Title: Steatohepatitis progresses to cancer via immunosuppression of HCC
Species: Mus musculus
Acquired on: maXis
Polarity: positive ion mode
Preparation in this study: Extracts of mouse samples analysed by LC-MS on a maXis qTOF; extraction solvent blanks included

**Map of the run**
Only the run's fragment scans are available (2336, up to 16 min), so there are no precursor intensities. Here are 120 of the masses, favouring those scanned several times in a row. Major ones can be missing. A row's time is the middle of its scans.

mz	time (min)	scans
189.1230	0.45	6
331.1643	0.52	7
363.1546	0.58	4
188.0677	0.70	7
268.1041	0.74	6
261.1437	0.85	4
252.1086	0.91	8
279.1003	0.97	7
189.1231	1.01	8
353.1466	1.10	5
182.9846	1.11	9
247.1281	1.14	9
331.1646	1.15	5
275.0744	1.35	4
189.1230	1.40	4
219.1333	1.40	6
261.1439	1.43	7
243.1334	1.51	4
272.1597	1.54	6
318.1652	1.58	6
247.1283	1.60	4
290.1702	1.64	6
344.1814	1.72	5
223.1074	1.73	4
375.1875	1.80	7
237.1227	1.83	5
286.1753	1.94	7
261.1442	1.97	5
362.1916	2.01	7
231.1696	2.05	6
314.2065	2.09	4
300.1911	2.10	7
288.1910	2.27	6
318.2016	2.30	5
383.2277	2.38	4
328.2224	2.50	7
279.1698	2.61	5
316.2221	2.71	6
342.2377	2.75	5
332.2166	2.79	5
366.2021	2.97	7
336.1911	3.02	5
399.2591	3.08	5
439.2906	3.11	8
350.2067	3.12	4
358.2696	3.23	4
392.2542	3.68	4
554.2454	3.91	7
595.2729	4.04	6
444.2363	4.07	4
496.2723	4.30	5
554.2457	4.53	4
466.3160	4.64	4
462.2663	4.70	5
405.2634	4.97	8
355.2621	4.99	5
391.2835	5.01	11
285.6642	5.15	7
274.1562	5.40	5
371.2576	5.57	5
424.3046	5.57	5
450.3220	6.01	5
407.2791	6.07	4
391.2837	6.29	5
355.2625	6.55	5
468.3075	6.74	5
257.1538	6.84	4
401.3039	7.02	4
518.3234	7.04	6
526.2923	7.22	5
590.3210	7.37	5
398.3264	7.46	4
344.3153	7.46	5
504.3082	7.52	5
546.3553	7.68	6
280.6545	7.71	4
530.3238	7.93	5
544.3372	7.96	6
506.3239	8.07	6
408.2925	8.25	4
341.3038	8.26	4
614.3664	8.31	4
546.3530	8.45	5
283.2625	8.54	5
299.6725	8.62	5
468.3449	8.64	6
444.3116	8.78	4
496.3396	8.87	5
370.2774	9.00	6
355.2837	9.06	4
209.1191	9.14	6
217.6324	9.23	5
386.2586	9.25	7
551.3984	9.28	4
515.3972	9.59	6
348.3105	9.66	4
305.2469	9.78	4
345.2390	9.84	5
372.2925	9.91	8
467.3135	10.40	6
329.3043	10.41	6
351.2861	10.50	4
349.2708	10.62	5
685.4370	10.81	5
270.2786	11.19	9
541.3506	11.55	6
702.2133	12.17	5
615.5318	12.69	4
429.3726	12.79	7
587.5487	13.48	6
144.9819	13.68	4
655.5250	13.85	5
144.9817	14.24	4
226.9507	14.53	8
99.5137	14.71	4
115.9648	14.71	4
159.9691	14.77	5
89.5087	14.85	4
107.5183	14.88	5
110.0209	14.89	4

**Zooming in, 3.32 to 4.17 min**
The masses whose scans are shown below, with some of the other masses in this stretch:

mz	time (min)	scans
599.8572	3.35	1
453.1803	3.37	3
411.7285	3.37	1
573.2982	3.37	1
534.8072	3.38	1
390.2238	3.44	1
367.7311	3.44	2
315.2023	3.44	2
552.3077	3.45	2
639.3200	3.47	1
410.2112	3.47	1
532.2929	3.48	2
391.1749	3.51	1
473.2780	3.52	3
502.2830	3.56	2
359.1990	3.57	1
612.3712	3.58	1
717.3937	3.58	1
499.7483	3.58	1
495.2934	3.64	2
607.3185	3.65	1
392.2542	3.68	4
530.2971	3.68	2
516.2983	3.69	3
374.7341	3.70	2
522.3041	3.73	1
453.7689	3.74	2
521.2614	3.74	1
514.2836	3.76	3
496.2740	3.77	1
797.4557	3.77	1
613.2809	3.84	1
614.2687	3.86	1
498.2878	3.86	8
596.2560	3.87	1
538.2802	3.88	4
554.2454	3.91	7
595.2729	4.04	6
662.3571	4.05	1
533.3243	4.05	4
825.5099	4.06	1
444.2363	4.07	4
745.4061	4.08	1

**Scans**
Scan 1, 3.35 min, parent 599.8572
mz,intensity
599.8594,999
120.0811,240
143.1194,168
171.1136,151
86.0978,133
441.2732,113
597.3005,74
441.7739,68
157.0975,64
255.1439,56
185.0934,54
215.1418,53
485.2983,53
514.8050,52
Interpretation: Low-mass fragments fit 157.0975 C7H13N2O2+, 120.0811 C8H10N+. Possible markers: 120.0811 (phenylalanine immonium).

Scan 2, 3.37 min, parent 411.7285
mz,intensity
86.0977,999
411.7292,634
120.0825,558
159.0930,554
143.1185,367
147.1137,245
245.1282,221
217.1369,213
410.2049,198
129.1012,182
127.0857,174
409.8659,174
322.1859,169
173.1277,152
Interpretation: Low-mass fragments fit 143.1185 C7H15N2O+.

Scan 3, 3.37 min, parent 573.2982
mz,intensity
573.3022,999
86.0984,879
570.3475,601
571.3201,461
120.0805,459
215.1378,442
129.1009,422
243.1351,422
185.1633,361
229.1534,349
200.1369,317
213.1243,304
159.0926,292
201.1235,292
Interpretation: Low-mass fragments fit 120.0805 C8H10N+. Possible markers: 120.0805 (phenylalanine immonium).

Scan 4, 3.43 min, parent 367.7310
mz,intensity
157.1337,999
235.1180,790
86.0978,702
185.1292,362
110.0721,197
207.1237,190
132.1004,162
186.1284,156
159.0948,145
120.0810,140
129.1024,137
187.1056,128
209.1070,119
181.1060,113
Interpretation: Low-mass fragments fit 157.1337 C8H17N2O+, 129.1024 C6H13N2O+, 120.0810 C8H10N+.

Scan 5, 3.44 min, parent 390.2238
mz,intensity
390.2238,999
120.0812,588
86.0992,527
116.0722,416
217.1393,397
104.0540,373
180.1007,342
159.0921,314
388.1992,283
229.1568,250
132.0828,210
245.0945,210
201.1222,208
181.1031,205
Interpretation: Low-mass fragments fit 159.0921 C10H11N2+, 120.0812 C8H10N+. Possible markers: 159.0921 (tryptophan immonium), 120.0812 (phenylalanine immonium).

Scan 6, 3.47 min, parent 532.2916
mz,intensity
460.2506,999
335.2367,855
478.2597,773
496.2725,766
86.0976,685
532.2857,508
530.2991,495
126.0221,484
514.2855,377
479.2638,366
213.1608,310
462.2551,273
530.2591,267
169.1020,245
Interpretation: Precursor loses 2 H2O to 496.2725, 3 H2O to 478.2597. Low-mass fragments fit 169.1020 C13H13+.

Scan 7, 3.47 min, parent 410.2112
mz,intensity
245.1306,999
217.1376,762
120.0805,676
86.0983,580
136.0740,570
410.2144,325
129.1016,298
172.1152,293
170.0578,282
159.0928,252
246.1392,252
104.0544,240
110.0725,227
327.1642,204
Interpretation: Tentative composition C20H32N3O4S+. Estimated probability 0.64.
Peak formulas, by exact mass:
- 120.0805 = C8H10N+
- 129.1016 = C6H13N2O+
- 170.0578 = C8H10O4+•
- 172.1152 = C9H18NS+
- 217.1376 = C10H21N2OS+
- 327.1642 = C17H27O4S+ (C3H5N3 lost)
- 410.2144 = C20H32N3O4S+ (precursor)

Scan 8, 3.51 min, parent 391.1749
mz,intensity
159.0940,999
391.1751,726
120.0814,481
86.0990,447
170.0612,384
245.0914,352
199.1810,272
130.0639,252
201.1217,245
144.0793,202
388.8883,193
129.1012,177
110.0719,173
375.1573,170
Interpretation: Ion formula C22H23N4O3+; adduct and structure open.

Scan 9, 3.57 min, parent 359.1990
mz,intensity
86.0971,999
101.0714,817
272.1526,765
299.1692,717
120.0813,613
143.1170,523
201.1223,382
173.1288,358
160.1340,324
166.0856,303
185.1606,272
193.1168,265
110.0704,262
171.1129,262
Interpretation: Tentative composition C17H31N2O4S+. This ion alone may not settle the call. Estimated probability 0.57.
Peak formulas, by exact mass:
- 86.0971 = C5H12N+
- 101.0714 = C4H9N2O+
- 120.0813 = C8H10N+
- 143.1170 = C7H15N2O+
- 160.1340 = C8H18NO2+
- 166.0856 = C9H12NO2+
- 171.1129 = C8H15N2O2+
- 173.1288 = C8H17N2O2+
- 299.1692 = C16H27O3S+ (CH4N2O lost)

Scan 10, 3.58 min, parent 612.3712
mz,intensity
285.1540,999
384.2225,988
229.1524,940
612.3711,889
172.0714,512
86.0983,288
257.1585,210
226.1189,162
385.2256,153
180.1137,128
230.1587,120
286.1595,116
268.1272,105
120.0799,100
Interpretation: Likely formula C28H49N7O8 ([M+H]+, ion C28H50N7O8+). Estimated probability 0.87.
Peak formulas, by exact mass:
- 120.0799 = C8H10N+
- 172.0714 = C6H10N3O3+
- 180.1137 = C9H14N3O+
- 226.1189 = C10H16N3O3+
- 257.1585 = C9H19N7O2+•
- 285.1540 = C11H25O8+
- 612.3711 = C28H50N7O8+ (precursor)

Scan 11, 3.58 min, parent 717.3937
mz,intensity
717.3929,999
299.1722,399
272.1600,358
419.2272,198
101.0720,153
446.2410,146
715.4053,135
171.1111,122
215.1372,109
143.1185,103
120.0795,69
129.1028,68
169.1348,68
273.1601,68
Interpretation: Low-mass fragments fit 143.1185 C7H15N2O+, 129.1028 C6H13N2O+.

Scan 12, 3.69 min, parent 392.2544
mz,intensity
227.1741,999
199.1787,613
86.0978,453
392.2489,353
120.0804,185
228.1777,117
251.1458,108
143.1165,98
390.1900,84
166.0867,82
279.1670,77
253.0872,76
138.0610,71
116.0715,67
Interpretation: Tentative composition C21H34N3O4+.

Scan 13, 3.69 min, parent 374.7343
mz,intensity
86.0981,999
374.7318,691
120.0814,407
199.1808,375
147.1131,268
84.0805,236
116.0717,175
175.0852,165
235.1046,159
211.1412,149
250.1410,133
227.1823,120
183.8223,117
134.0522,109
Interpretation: Low-mass fragments fit 147.1131 C6H15N2O2+, 120.0814 C8H10N+, 84.0805 C5H10N+. Possible markers: 120.0814 (phenylalanine immonium), 84.0805 (lysine or pipecolate immonium).

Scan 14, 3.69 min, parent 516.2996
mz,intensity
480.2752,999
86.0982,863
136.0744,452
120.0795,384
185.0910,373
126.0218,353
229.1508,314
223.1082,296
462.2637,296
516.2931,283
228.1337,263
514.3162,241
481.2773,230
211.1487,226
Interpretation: Ion formula C26H46NO7S+; adduct and structure open. This scan alone may not settle the call.

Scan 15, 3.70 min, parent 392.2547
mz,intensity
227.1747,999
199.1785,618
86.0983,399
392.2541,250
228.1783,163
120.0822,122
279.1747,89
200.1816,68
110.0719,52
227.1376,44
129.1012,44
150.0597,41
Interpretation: Ion formula C21H34N3O4+; adduct and structure open. This scan alone may not settle the call.

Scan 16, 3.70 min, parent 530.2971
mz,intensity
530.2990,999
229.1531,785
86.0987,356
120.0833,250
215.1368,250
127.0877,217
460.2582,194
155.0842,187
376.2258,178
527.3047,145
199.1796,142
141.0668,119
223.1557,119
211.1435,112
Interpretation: Likely formula C27H39N5O6 ([M+H]+, ion C27H40N5O6+). Estimated probability 0.90. Likely class: Polypeptides. This scan alone may not settle the call.
Peak formulas, by exact mass:
- 141.0668 = C6H9N2O2+
- 211.1435 = C11H19N2O2+
- 223.1557 = C11H19N4O+
- 460.2582 = C25H36N2O6+•
- 530.2990 = C27H40N5O6+ (precursor)
Chance of each structure for C27H39N5O6 [M+H]+:
- CCC(C)C(NC(=O)C1CCCN1C(=O)C(Cc1ccccc1)NC(=O)C1CCCN1C(=O)CN)C(=O)O: 0.40
- CC(C)CC(NC(=O)C1CCCN1C(=O)C(Cc1ccccc1)NC(=O)C1CCCN1C(=O)CN)C(=O)O: 0.17
- other: 0.43

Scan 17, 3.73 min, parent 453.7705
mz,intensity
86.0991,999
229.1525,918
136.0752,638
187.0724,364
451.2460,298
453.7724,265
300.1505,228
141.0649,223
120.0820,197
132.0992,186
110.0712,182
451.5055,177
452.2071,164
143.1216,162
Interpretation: Low-mass fragments fit 110.0712 C5H8N3+. Possible markers: 110.0712 (histidine immonium).

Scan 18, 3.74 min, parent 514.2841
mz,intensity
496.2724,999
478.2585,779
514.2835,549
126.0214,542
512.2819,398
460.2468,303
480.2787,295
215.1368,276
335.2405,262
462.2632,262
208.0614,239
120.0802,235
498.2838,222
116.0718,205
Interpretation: Ion formula C26H44NO7S+; adduct and structure open.

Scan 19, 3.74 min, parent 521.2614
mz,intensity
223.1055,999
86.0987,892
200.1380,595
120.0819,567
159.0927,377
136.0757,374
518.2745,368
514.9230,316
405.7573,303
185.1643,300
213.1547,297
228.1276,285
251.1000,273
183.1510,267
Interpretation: Low-mass fragments fit 136.0757 C8H10NO+. Possible markers: 136.0757 (tyrosine immonium).

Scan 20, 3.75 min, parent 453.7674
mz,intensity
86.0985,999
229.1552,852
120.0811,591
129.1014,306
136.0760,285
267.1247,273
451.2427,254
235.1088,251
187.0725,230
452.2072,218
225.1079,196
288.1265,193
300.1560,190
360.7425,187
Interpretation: Low-mass fragments fit 136.0760 C8H10NO+, 120.0811 C8H10N+. Possible markers: 136.0760 (tyrosine immonium), 120.0811 (phenylalanine immonium).

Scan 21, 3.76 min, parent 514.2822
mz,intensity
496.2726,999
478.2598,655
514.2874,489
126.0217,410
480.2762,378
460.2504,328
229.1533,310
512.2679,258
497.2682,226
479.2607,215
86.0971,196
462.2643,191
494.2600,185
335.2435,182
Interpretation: Ion formula C26H44NO7S+; adduct and structure open.

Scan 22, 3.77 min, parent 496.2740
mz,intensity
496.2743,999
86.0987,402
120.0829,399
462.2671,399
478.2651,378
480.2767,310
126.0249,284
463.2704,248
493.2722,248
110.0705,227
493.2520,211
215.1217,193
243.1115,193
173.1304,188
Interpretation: Tentative composition C26H42NO6S+. This ion alone may not settle the call.

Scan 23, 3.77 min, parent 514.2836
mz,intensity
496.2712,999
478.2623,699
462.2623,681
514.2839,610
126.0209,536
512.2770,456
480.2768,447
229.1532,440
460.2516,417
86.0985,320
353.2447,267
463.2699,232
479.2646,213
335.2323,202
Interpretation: Likely formula C26H43NO7S ([M+H]+, ion C26H44NO7S+).

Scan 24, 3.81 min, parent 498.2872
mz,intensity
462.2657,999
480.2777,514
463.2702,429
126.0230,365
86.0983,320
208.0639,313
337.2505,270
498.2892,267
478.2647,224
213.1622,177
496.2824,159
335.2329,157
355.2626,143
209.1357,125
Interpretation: Ion formula C26H44NO6S+; adduct and structure open. May be an in-source fragment.

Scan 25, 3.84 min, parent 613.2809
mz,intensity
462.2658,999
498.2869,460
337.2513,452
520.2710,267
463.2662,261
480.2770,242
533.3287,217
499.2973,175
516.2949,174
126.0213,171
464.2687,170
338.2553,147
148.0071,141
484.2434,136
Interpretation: Tentative composition C26H49N2O10S2+. Estimated probability 0.71.
Peak formulas, by exact mass:
- 148.0071 = C4H6NO3S+
- 520.2710 = C25H44O9S+•
Chance of each structure for C26H45NO10S2 [M+NH4]+:
- 3-Sulfocholyltaurine, CC(CCC(=O)NCCS(=O)(=O)O)C1CCC2C3C(O)CC4CC(OS(=O)(=O)O)CCC4(C)C3CC(O)C12C: 0.42
- CC(CCC(=O)NCCS(=O)(=O)O)C1CCC2C3C(OS(=O)(=O)O)CC4CC(O)CCC4(C)C3CC(O)C12C: 0.06
- other: 0.52

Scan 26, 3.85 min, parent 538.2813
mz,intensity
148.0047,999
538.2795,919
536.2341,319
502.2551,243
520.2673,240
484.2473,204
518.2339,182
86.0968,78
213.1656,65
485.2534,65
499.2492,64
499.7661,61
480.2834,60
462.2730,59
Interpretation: Ion formula C26H45NNaO7S+; adduct and structure open. Estimated probability 0.97. Likely class: Steroids and steroid derivatives. This scan alone may not settle the call.
Peak formulas, by exact mass:
- 86.0968 = C5H12N+
- 148.0047 = C2H7NNaO3S+
- 538.2795 = C26H45NNaO7S+ (precursor)

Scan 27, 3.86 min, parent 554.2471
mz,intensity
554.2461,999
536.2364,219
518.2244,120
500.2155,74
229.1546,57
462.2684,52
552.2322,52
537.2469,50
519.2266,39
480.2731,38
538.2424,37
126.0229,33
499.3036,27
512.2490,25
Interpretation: Precursor loses H2O to 536.2364, 3 H2O to 500.2155.

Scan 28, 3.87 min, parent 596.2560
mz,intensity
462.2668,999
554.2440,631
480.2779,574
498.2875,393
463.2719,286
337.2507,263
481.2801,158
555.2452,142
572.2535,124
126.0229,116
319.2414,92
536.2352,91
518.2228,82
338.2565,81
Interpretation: Tentatively 3-Sulfocholyltaurine, CC(CCC(=O)NCCS(=O)(=O)O)C1CCC2C3C(O)CC4CC(OS(=O)(=O)O)CCC4(C)C3CC(O)C12C or a related isomer (C26H45NO10S2, [M+H]+). Estimated probability 0.51. Likely class: Steroids and steroid derivatives.
Peak formulas, by exact mass:
- 126.0229 = C2H8NO3S+
- 319.2414 = C24H31+
- 498.2875 = C26H44NO6S+ (H2O4S lost)
- 518.2228 = C24H40NO7S2+ (C2H6O3 lost)
- 536.2352 = C24H42NO8S2+ (C2H4O2 lost)
- 554.2440 = C24H44NO9S2+ (C2H2O lost)
Chance of each structure for C26H45NO10S2 [M+H]+:
- 3-Sulfocholyltaurine, CC(CCC(=O)NCCS(=O)(=O)O)C1CCC2C3C(O)CC4CC(OS(=O)(=O)O)CCC4(C)C3CC(O)C12C: 0.20
- other: 0.80

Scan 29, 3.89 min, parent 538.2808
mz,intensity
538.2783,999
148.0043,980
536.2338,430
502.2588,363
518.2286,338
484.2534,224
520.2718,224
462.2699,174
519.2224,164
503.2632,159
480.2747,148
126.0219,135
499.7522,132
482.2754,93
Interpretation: Ion formula C26H45NNaO7S+; adduct and structure open. This scan alone may not settle the call. Estimated probability 0.97.
Peak formulas, by exact mass:
- 126.0219 = C2H8NO3S+
- 148.0043 = C2H7NNaO3S+
- 480.2747 = C24H43NNaO5S+ (C2H2O2 lost)
- 520.2718 = C26H43NNaO6S+ (H2O lost)
- 538.2783 = C26H45NNaO7S+ (precursor)

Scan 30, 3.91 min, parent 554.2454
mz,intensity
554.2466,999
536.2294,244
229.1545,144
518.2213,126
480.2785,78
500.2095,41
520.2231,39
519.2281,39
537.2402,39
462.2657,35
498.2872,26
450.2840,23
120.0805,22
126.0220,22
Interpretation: Low-mass fragments fit 120.0805 C8H10N+.

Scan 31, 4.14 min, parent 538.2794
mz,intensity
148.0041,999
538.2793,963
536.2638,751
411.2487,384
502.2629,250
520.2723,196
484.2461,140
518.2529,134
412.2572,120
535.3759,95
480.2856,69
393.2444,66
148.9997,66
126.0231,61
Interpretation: Likely Taurocholic acid, CC(CCC(=O)NCCS(=O)(=O)O)C1CCC2C3C(O)CC4CC(O)CCC4(C)C3CC(O)C12C or a close isomer (C26H45NO7S, [M+Na]+).

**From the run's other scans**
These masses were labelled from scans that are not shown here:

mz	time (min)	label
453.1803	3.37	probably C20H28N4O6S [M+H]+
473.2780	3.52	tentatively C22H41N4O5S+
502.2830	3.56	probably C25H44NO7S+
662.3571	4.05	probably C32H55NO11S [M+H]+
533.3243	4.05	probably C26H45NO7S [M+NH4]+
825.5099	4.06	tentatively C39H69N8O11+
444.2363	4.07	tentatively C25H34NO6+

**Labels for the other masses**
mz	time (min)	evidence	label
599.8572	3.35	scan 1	no label
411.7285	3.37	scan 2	no label
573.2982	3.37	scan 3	no label
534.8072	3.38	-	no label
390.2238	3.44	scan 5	no label
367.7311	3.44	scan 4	no label
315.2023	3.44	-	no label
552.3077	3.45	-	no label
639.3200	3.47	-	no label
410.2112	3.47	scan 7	tentatively C20H32N3O4S+
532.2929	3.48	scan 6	no label
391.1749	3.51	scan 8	probably C22H23N4O3+
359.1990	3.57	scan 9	tentatively C17H31N2O4S+
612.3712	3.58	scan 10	probably C28H49N7O8 [M+H]+
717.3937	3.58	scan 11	no label
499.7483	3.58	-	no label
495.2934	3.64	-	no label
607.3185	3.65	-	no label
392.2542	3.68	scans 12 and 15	tentatively C21H34N3O4+
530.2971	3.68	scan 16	probably C27H39N5O6 [M+H]+
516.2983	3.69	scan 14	probably C26H46NO7S+
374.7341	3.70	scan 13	no label
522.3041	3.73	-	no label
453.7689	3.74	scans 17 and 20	no label
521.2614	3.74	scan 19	no label
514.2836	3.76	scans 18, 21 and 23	probably C26H43NO7S [M+H]+
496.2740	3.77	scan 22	tentatively C26H42NO6S+
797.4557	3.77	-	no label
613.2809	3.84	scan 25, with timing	probably [M+NH4]+ of the molecule that gives 596.2560 (tentatively 3-Sulfocholyltaurine or an isomer)
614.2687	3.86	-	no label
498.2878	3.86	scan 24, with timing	probably [M+H-H2O]+ of the molecule that gives 538.2802 (likely Taurocholic acid or an isomer)
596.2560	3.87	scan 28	tentatively 3-Sulfocholyltaurine or an isomer, C26H45NO10S2 [M+H]+
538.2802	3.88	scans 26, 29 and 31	likely Taurocholic acid or an isomer, C26H45NO7S [M+Na]+
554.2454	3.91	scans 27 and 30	no label
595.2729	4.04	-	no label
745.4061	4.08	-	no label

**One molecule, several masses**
- At 3.87 min, 2 masses probably come from one molecule, tentatively 3-Sulfocholyltaurine or an isomer (C26H45NO10S2): 596.2560 [M+H]+ and 613.2809 [M+NH4]+.
- At 3.88 min, 2 masses probably come from one molecule, likely Taurocholic acid or an isomer (C26H45NO7S): 538.2802 [M+Na]+ and 498.2878 [M+H-H2O]+.